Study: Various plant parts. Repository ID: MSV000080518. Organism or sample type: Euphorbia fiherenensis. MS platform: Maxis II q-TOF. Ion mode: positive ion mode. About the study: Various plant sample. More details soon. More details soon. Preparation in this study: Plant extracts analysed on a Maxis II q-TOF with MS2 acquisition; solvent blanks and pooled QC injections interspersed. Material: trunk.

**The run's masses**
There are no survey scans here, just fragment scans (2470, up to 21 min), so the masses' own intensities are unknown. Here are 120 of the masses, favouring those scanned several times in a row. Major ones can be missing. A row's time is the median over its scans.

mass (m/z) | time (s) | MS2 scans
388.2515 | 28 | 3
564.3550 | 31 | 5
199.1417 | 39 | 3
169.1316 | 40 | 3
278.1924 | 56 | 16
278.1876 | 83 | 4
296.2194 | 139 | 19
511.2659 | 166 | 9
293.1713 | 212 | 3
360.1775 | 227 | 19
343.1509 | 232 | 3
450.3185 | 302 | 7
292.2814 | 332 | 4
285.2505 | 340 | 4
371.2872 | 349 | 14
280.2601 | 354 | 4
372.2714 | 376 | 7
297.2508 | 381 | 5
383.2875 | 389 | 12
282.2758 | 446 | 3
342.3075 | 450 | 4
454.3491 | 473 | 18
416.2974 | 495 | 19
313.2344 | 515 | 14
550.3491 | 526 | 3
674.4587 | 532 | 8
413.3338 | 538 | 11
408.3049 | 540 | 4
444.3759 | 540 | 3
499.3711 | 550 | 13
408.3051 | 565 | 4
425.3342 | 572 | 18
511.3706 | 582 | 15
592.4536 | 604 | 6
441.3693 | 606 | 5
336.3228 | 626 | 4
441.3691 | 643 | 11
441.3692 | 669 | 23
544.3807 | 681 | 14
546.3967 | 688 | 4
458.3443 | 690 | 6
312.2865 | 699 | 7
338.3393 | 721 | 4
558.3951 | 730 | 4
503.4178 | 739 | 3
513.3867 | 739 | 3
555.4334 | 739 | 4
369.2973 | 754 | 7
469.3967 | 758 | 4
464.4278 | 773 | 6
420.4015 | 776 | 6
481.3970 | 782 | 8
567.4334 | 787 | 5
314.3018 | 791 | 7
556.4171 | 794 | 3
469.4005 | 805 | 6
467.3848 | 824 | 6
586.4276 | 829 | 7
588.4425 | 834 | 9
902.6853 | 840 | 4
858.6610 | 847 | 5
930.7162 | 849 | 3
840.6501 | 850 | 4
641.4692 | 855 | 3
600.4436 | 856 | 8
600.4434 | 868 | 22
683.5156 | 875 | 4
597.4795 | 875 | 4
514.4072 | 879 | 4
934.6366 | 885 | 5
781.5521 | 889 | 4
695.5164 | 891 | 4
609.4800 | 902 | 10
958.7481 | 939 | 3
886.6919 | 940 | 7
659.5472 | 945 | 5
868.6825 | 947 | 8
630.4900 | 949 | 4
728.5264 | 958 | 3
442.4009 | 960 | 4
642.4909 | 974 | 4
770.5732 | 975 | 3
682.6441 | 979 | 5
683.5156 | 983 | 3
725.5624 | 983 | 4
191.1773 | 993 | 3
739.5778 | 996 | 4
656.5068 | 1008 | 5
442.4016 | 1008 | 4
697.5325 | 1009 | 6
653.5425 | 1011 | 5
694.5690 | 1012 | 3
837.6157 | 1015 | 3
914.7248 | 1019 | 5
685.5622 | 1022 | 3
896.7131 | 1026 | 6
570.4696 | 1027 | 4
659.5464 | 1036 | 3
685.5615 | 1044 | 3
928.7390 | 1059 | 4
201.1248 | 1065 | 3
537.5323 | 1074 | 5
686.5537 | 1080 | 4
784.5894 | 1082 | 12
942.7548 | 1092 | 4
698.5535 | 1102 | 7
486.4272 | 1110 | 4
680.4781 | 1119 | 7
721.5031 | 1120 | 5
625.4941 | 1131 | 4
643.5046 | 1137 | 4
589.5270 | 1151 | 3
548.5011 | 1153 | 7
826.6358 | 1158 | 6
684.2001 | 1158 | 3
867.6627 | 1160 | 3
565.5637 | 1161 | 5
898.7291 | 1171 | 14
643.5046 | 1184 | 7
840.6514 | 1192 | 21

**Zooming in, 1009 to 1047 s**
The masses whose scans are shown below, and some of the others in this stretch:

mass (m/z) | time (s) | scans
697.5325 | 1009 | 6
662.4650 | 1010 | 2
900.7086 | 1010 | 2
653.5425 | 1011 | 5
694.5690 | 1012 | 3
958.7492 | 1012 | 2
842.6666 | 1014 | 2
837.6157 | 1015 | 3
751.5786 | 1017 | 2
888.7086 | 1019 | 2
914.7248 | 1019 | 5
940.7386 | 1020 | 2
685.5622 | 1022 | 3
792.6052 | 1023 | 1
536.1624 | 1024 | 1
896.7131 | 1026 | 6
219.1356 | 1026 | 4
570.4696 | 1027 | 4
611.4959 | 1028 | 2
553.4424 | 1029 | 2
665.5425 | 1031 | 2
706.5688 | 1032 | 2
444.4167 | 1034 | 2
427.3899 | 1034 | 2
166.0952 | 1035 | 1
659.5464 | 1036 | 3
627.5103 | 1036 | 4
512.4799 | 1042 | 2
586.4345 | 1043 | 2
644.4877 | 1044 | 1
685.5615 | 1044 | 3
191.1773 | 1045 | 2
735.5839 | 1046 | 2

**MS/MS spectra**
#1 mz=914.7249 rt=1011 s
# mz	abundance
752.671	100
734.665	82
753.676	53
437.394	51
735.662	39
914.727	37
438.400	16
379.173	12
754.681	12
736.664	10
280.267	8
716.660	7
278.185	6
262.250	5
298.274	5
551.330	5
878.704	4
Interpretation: Precursor loses C6H10O5 to 752.671, C6H12O6 to 734.665.

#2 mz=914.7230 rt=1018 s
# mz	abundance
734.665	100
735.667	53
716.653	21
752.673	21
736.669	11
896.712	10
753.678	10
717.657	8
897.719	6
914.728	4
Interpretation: Precursor loses H2O to 896.712, C6H10O5 to 752.673, C6H12O6 to 734.665.

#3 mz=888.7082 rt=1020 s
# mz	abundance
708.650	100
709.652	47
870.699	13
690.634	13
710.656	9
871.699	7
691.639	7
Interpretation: Likely the lipid HexCer 44:1;O5 (C50H97NO11, [M+H]+).
Peaks:
  m/z 690.634 C44H84NO4+
  m/z 691.639 C48H83O2+
  m/z 708.650 C44H86NO5+
  m/z 870.699 C50H96NO10+ (loss of H2O)

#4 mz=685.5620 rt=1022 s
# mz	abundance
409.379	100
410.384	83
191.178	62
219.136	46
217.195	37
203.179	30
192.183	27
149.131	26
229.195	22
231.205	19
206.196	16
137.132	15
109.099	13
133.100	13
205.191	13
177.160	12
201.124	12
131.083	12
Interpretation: No annotation.

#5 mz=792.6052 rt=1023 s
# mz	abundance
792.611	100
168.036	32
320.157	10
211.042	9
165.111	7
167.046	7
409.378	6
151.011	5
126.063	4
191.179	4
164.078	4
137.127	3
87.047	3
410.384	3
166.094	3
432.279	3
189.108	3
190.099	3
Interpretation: No annotation.

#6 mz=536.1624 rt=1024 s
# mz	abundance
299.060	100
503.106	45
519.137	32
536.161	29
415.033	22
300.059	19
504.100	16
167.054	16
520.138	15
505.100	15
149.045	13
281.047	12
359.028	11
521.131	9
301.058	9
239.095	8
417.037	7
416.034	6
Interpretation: Reads as siloxane background ion.

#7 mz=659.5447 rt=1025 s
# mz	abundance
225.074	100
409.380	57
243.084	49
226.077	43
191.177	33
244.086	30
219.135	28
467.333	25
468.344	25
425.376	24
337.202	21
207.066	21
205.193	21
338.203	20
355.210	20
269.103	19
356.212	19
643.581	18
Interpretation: No confident match or formula.

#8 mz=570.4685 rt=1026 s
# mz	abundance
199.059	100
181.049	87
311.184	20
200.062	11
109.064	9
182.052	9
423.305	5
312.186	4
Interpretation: Likely formula C33H60O6 ([M+NH4]+, ion C33H64NO6+).
Possible structures for C33H60O6 [M+NH4]+ (probability):
  tris(2-ethylhexyl) cyclohexane-1,2,4-tricarboxylate, CCCCC(CC)COC(=O)C1CCC(C(=O)OCC(CC)CCCC)C(C(=O)OCC(CC)CCCC)C1: 16%
  tris(2-ethylhexyl) cyclohexane-1,2,3-tricarboxylate, CCCCC(CC)COC(=O)C1CCCC(C(=O)OCC(CC)CCCC)C1C(=O)OCC(CC)CCCC: 9%
  tris(2-ethylhexyl) cyclohexane-1,3,5-tricarboxylate, CCCCC(CC)COC(=O)C1CC(C(=O)OCC(CC)CCCC)CC(C(=O)OCC(CC)CCCC)C1: 7%
  trioctyl cyclohexane-1,3,5-tricarboxylate, CCCCCCCCOC(=O)C1CC(C(=O)OCCCCCCCC)CC(C(=O)OCCCCCCCC)C1: 6%
  tris(6-methylheptyl) cyclohexane-1,2,3-tricarboxylate, CC(C)CCCCCOC(=O)C1CCCC(C(=O)OCCCCCC(C)C)C1C(=O)OCCCCCC(C)C: 5%
  not listed: 57%
Peaks:
  m/z 109.064 C7H9O+
  m/z 181.049 C9H9O4+
  m/z 199.059 C9H11O5+
  m/z 311.184 C17H27O5+

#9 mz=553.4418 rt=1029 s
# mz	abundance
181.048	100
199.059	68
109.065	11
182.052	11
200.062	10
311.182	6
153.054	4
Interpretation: Comes out with scan 8, and the two masses fit one molecule, C33H60O6, as [M+NH4]+ there and [M+H]+ here. So this ion is probably C33H61O6+.
Possible structures for C33H60O6 [M+H]+ (probability):
  tris(2-ethylhexyl) cyclohexane-1,2,4-tricarboxylate, CCCCC(CC)COC(=O)C1CCC(C(=O)OCC(CC)CCCC)C(C(=O)OCC(CC)CCCC)C1: 13%
  tris(2-ethylhexyl) cyclohexane-1,2,3-tricarboxylate, CCCCC(CC)COC(=O)C1CCCC(C(=O)OCC(CC)CCCC)C1C(=O)OCC(CC)CCCC: 13%
  trioctyl cyclohexane-1,3,5-tricarboxylate, CCCCCCCCOC(=O)C1CC(C(=O)OCCCCCCCC)CC(C(=O)OCCCCCCCC)C1: 6%
  tris(2-ethylhexyl) cyclohexane-1,3,5-tricarboxylate, CCCCC(CC)COC(=O)C1CC(C(=O)OCC(CC)CCCC)CC(C(=O)OCC(CC)CCCC)C1: 4%
  tris(6-methylheptyl) cyclohexane-1,3,5-tricarboxylate, CC(C)CCCCCOC(=O)C1CC(C(=O)OCCCCCC(C)C)CC(C(=O)OCCCCCC(C)C)C1: 3%
  not listed: 61%
Peaks:
  m/z 109.065 C7H9O+
  m/z 153.054 C8H9O3+
  m/z 181.048 C9H9O4+
  m/z 199.059 C9H11O5+
  m/z 311.182 C17H27O5+

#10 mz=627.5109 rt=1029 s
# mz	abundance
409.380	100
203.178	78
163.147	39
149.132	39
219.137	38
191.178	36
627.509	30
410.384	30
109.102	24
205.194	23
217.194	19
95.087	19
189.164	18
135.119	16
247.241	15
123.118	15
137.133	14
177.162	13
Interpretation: Low-mass fragments fit 123.118 C9H15+, 109.102 C8H13+, 95.087 C7H11+.

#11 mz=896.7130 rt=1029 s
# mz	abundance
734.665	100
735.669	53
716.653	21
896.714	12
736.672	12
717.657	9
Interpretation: Precursor loses C6H10O5 to 734.665, C6H12O6 to 716.653.

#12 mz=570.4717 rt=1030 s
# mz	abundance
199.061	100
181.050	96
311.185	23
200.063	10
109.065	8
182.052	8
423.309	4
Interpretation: Likely formula C33H60O6 ([M+NH4]+, ion C33H64NO6+).
Possible structures for C33H60O6 [M+NH4]+ (probability):
  tris(2-ethylhexyl) cyclohexane-1,2,4-tricarboxylate, CCCCC(CC)COC(=O)C1CCC(C(=O)OCC(CC)CCCC)C(C(=O)OCC(CC)CCCC)C1: 16%
  tris(2-ethylhexyl) cyclohexane-1,2,3-tricarboxylate, CCCCC(CC)COC(=O)C1CCCC(C(=O)OCC(CC)CCCC)C1C(=O)OCC(CC)CCCC: 9%
  tris(2-ethylhexyl) cyclohexane-1,3,5-tricarboxylate, CCCCC(CC)COC(=O)C1CC(C(=O)OCC(CC)CCCC)CC(C(=O)OCC(CC)CCCC)C1: 7%
  trioctyl cyclohexane-1,3,5-tricarboxylate, CCCCCCCCOC(=O)C1CC(C(=O)OCCCCCCCC)CC(C(=O)OCCCCCCCC)C1: 6%
  tris(6-methylheptyl) cyclohexane-1,2,3-tricarboxylate, CC(C)CCCCCOC(=O)C1CCCC(C(=O)OCCCCCC(C)C)C1C(=O)OCCCCCC(C)C: 5%
  not listed: 57%
Peaks:
  m/z 109.065 C7H9O+
  m/z 181.050 C9H9O4+
  m/z 199.061 C9H11O5+
  m/z 311.185 C17H27O5+

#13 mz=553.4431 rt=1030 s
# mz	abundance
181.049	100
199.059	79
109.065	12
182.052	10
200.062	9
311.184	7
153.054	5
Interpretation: Elutes with scan 8, and the two masses fit one molecule, C33H60O6, as [M+NH4]+ there and [M+H]+ here. The ion is then C33H61O6+.
Possible structures for C33H60O6 [M+H]+ (probability):
  tris(2-ethylhexyl) cyclohexane-1,2,4-tricarboxylate, CCCCC(CC)COC(=O)C1CCC(C(=O)OCC(CC)CCCC)C(C(=O)OCC(CC)CCCC)C1: 13%
  tris(2-ethylhexyl) cyclohexane-1,2,3-tricarboxylate, CCCCC(CC)COC(=O)C1CCCC(C(=O)OCC(CC)CCCC)C1C(=O)OCC(CC)CCCC: 13%
  trioctyl cyclohexane-1,3,5-tricarboxylate, CCCCCCCCOC(=O)C1CC(C(=O)OCCCCCCCC)CC(C(=O)OCCCCCCCC)C1: 6%
  tris(2-ethylhexyl) cyclohexane-1,3,5-tricarboxylate, CCCCC(CC)COC(=O)C1CC(C(=O)OCC(CC)CCCC)CC(C(=O)OCC(CC)CCCC)C1: 4%
  tris(6-methylheptyl) cyclohexane-1,3,5-tricarboxylate, CC(C)CCCCCOC(=O)C1CC(C(=O)OCCCCCC(C)C)CC(C(=O)OCCCCCC(C)C)C1: 3%
  not listed: 61%
Peaks:
  m/z 109.065 C7H9O+
  m/z 153.054 C8H9O3+
  m/z 181.049 C9H9O4+
  m/z 199.059 C9H11O5+
  m/z 311.184 C17H27O5+

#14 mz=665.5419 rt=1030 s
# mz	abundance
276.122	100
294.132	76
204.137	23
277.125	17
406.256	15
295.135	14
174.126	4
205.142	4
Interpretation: Tentative composition C39H73N2O6+.
Peaks:
  m/z 174.126 C12H16N+
  m/z 204.137 C13H18NO+
  m/z 276.122 C15H18NO4+
  m/z 294.132 C15H20NO5+

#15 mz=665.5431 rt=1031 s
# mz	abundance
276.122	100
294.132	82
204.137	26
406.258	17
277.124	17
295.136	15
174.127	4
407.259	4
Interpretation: Tentative composition C39H73N2O6+.
Peaks:
  m/z 174.127 C12H16N+
  m/z 204.137 C13H18NO+
  m/z 276.122 C15H18NO4+
  m/z 294.132 C15H20NO5+

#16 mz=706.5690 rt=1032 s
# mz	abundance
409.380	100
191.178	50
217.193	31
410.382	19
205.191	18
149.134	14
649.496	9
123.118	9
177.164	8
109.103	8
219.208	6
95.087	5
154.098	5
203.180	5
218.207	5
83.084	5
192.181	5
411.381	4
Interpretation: Low-mass fragments fit 149.134 C11H17+, 123.118 C9H15+.

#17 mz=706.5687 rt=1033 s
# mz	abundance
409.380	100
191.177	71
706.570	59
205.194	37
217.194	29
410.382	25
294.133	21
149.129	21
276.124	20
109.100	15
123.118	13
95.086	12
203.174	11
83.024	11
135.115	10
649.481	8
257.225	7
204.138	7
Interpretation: Low-mass fragments fit 123.118 C9H15+, 83.024 C3H3N2O+.

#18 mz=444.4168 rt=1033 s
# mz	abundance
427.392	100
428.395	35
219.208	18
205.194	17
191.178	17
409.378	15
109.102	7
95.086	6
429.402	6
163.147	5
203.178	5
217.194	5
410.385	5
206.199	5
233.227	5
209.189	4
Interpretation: Likely formula C30H50O ([M+NH4]+, ion C30H54NO+).
Possible structures for C30H50O [M+NH4]+ (probability):
  beta-amyrin, CC1(C)CCC2(C)CCC3(C)C(=CCC4C5(C)CCC(O)C(C)(C)C5CCC43C)C2C1: 21%
  CC(C)C1=C2CCC3(C)C(CCC4C5(C)CCC(O)C(C)(C)C5CCC43C)C2(C)CC1: 4%
  not listed: 75%
Peaks:
  m/z 95.086 C7H11+
  m/z 109.102 C8H13+
  m/z 163.147 C12H19+
  m/z 191.178 C14H23+
  m/z 203.178 C15H23+
  m/z 205.194 C15H25+
  m/z 209.189 C14H25O+
  m/z 217.194 C16H25+
  m/z 219.208 C16H27+
  m/z 233.227 C17H29+
  m/z 409.378 C30H49+ (loss of H2O + NH3)
  m/z 427.392 C30H51O+ (loss of NH3)

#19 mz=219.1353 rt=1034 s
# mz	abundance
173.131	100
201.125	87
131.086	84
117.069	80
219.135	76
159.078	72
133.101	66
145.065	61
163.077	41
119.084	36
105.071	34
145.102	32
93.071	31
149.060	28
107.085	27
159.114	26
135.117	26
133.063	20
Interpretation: Ranked ion formulas (unconfirmed): C14H19O2+, score 0.70. Assuming C14H19O2+: fragments: 201.125 C14H17O+, 173.131 C13H17+, 159.078 C11H11O+, 149.060 C9H9O2+, 145.102 C11H13+, 145.065 C10H9O+, 135.117 C10H15+, 133.101 C10H13+, 131.086 C10H11+, 119.084 C9H11+, 117.069 C9H9+, 107.085 C8H11+, 105.071 C8H9+, 93.071 C7H9+. Precursor loses H2O to 201.125, CH2O2 to 173.131, C2H4O2 to 159.114.

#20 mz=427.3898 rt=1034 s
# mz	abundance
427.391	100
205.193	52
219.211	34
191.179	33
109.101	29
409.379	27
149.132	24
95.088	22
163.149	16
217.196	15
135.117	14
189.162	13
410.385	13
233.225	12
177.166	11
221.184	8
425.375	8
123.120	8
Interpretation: Likely formula C30H50O ([M+H]+, ion C30H51O+).
Peaks:
  m/z 109.101 C8H13+
  m/z 135.117 C10H15+
  m/z 149.132 C11H17+
  m/z 163.149 C12H19+
  m/z 189.162 C14H21+
  m/z 191.179 C14H23+
  m/z 205.193 C15H25+
  m/z 217.196 C16H25+
  m/z 219.211 C16H27+
  m/z 233.225 C17H29+
  m/z 409.379 C30H49+ (loss of H2O)
  m/z 427.391 C30H51O+ precursor

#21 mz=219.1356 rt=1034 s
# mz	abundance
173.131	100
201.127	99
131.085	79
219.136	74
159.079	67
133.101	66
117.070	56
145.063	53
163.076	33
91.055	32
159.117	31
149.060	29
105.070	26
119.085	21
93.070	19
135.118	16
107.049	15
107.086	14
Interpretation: Best formula C12H20O2 as [M+Na]+; not identified further.
Peaks:
  m/z 91.055 C7H7+
  m/z 93.070 C7H9+
  m/z 105.070 C8H9+
  m/z 107.049 C7H7O+
  m/z 107.086 C8H11+
  m/z 117.070 C9H9+
  m/z 119.085 C9H11+
  m/z 131.085 C10H11+
  m/z 133.101 C10H13+
  m/z 135.118 C10H15+ (loss of C2H5NaO2)
  m/z 145.063 C8H10NaO+ (loss of C4H10O)
  m/z 159.079 C9H12NaO+ (loss of C3H8O)
  m/z 159.117 C12H15+
  m/z 201.127 C12H18NaO+ (loss of H2O)
  m/z 219.136 C12H20NaO2+ precursor

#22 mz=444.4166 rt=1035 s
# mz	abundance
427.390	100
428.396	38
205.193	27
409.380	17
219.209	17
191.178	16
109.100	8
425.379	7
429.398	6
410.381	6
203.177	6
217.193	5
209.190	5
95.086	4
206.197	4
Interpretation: Likely formula C30H50O ([M+NH4]+, ion C30H54NO+). A better scan would help confirm this.
Peaks:
  m/z 95.086 C7H11+
  m/z 109.100 C8H13+
  m/z 191.178 C14H23+
  m/z 203.177 C15H23+
  m/z 205.193 C15H25+
  m/z 209.190 C14H25O+
  m/z 217.193 C16H25+
  m/z 219.209 C16H27+
  m/z 409.380 C30H49+ (loss of H2O + NH3)
  m/z 410.381 C29H48N+
  m/z 427.390 C30H51O+ (loss of NH3)

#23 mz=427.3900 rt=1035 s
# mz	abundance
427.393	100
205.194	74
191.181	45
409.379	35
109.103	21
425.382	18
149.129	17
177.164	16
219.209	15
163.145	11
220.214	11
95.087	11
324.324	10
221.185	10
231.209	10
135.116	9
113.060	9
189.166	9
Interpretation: Tentative composition C30H51O+.

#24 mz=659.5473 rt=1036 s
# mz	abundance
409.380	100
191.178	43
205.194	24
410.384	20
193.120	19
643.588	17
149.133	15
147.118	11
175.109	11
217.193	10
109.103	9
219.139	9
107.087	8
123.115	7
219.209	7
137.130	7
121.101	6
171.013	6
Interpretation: Low-mass fragments fit 149.133 C11H17+, 107.087 C8H11+.

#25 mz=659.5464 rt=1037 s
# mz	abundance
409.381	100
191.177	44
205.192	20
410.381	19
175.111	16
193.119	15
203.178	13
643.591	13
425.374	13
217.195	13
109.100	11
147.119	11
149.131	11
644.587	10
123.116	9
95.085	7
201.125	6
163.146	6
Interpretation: Ranked ion formulas (unconfirmed): C37H76N2O5P+, score 0.13.

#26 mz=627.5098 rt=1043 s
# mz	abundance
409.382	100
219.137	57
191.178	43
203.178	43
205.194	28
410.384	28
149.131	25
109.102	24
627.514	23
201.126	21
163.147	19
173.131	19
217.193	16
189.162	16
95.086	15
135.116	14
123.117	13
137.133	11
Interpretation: The ion is C39H67N2O4+. Another ion of the same compound would help confirm this.
Peaks:
  m/z 95.086 C7H11+
  m/z 109.102 C8H13+
  m/z 123.117 C9H15+
  m/z 135.116 C10H15+
  m/z 137.133 C10H17+
  m/z 149.131 C11H17+
  m/z 163.147 C12H19+
  m/z 173.131 C13H17+
  m/z 189.162 C14H21+
  m/z 191.178 C14H23+
  m/z 201.126 C14H17O+
  m/z 203.178 C15H23+
  m/z 205.194 C15H25+
  m/z 217.193 C16H25+
  m/z 219.137 C14H19O2+
  m/z 627.514 C39H67N2O4+ precursor

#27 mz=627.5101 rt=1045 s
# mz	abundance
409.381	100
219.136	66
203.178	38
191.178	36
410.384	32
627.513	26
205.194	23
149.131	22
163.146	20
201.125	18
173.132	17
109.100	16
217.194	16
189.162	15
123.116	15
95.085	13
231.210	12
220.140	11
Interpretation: The ion is C39H67N2O4+. Another ion of the same compound would help confirm this.
Peaks:
  m/z 95.085 C7H11+
  m/z 109.100 C8H13+
  m/z 123.116 C9H15+
  m/z 149.131 C11H17+
  m/z 163.146 C12H19+
  m/z 173.132 C13H17+
  m/z 189.162 C14H21+
  m/z 191.178 C14H23+
  m/z 201.125 C14H17O+
  m/z 203.178 C15H23+
  m/z 205.194 C15H25+
  m/z 217.194 C16H25+
  m/z 231.210 C17H27+
  m/z 627.513 C39H67N2O4+ precursor

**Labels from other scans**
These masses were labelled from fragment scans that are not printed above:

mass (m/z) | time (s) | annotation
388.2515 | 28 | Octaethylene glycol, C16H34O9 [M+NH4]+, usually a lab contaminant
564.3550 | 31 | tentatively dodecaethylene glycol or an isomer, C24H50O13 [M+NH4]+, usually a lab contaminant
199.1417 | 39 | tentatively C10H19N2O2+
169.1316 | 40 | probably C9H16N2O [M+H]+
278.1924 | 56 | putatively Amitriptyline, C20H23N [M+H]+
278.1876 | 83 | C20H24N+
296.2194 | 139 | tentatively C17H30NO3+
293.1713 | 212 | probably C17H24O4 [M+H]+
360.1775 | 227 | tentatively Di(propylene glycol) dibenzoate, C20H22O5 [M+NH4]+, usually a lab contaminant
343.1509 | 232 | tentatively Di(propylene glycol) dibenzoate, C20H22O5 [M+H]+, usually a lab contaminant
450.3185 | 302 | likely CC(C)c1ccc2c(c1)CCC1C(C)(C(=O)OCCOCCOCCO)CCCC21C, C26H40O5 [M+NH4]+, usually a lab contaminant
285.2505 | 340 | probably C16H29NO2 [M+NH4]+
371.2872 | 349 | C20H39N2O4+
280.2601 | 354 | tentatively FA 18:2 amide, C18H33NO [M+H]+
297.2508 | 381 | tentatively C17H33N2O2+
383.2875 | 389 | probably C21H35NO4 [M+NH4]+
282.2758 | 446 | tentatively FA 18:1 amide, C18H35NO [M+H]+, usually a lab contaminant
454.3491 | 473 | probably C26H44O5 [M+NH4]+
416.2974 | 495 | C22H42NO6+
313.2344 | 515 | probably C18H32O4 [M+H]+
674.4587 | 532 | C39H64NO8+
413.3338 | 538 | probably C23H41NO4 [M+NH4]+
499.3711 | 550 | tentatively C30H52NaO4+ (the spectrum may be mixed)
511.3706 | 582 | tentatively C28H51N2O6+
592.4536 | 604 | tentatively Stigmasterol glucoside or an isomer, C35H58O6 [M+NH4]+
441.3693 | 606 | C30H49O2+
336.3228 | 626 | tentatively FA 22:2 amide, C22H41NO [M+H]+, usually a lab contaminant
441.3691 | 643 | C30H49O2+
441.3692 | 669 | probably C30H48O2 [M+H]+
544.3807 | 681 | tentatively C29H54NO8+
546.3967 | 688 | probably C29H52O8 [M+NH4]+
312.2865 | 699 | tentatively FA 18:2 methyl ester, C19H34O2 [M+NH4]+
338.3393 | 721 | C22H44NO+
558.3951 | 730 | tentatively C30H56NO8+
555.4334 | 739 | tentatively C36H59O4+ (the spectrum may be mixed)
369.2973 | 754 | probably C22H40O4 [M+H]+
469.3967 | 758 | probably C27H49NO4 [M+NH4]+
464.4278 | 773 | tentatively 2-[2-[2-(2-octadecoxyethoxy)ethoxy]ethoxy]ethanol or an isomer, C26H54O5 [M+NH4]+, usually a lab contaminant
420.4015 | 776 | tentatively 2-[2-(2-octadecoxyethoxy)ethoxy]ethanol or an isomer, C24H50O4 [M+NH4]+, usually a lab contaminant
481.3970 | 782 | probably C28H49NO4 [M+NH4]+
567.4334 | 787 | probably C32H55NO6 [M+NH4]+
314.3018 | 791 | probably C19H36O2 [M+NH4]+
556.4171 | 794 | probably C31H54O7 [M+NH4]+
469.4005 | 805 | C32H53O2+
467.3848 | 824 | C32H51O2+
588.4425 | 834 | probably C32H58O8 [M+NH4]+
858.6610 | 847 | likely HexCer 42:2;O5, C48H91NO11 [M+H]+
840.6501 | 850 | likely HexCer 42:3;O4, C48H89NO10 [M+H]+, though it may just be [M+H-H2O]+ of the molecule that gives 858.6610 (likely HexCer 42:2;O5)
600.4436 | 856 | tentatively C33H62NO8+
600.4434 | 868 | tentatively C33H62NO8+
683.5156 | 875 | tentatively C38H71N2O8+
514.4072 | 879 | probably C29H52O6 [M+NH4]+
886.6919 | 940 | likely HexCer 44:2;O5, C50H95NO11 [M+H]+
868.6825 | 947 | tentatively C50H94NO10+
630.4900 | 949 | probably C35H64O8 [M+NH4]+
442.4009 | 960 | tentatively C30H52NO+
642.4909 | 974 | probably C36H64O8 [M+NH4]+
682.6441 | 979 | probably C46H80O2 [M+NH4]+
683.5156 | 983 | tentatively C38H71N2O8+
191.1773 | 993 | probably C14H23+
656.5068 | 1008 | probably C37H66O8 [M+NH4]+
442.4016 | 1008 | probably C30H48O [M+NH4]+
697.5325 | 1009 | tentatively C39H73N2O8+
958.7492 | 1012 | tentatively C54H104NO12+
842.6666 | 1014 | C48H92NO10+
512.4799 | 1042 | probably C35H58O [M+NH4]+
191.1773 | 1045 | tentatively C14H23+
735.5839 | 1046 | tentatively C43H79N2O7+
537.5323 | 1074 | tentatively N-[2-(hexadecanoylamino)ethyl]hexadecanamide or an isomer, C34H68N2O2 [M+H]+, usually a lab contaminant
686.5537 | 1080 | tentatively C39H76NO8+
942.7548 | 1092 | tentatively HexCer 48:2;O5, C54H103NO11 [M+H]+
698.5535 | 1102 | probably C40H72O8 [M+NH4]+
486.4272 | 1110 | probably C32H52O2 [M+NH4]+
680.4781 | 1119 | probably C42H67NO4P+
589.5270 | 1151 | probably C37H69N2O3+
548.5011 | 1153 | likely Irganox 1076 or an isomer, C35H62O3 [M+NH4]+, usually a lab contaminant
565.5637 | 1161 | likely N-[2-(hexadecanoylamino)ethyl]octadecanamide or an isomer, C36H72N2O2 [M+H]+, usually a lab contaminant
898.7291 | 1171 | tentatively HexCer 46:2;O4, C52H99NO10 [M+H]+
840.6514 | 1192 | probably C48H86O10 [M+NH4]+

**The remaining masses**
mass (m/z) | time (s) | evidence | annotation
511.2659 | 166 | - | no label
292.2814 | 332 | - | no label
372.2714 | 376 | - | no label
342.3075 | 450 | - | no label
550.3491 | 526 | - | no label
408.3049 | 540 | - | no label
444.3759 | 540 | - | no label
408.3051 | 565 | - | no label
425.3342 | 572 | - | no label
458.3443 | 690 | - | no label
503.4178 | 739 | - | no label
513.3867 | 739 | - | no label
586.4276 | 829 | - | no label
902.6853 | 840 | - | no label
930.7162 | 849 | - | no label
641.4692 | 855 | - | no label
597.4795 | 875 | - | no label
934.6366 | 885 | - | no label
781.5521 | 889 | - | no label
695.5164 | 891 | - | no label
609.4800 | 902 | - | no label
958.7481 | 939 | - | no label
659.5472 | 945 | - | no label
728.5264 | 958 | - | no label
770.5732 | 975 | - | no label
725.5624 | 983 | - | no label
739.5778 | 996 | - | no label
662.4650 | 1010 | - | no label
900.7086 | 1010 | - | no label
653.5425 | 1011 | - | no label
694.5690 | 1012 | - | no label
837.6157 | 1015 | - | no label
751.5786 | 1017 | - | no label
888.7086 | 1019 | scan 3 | likely HexCer 44:1;O5, C50H97NO11 [M+H]+
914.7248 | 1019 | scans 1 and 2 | no label
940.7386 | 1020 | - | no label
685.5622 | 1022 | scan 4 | no label
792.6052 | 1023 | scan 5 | no label
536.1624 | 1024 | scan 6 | probably a siloxane background ion
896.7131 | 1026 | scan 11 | no label
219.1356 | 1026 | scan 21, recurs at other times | probably C12H20O2 [M+Na]+ (perhaps background, or a peak's tail)
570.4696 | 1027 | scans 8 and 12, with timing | probably [M+NH4]+ of the molecule that gives 553.4424 (C33H60O6)
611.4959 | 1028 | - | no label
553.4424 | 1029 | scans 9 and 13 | probably C33H60O6 [M+H]+
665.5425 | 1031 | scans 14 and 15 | tentatively C39H73N2O6+
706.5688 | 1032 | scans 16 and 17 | no label
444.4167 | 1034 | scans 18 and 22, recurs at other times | probably C30H50O [M+NH4]+ (perhaps background, or a peak's tail)
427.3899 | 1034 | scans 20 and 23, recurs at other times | probably C30H50O [M+H]+ (perhaps background, or a peak's tail)
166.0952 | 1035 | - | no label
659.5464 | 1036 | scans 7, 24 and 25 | no label
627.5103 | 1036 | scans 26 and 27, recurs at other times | probably C39H67N2O4+ (perhaps background, or a peak's tail)
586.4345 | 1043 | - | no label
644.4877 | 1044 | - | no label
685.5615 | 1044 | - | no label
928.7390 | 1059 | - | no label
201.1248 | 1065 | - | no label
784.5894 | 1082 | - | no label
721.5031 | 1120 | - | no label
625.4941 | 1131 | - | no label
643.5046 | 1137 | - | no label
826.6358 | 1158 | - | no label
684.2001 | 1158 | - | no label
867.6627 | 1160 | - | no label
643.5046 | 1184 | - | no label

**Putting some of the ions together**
- At 1029 s, 2 masses probably come from one molecule, C33H60O6: 553.4424 [M+H]+ and 570.4696 [M+NH4]+.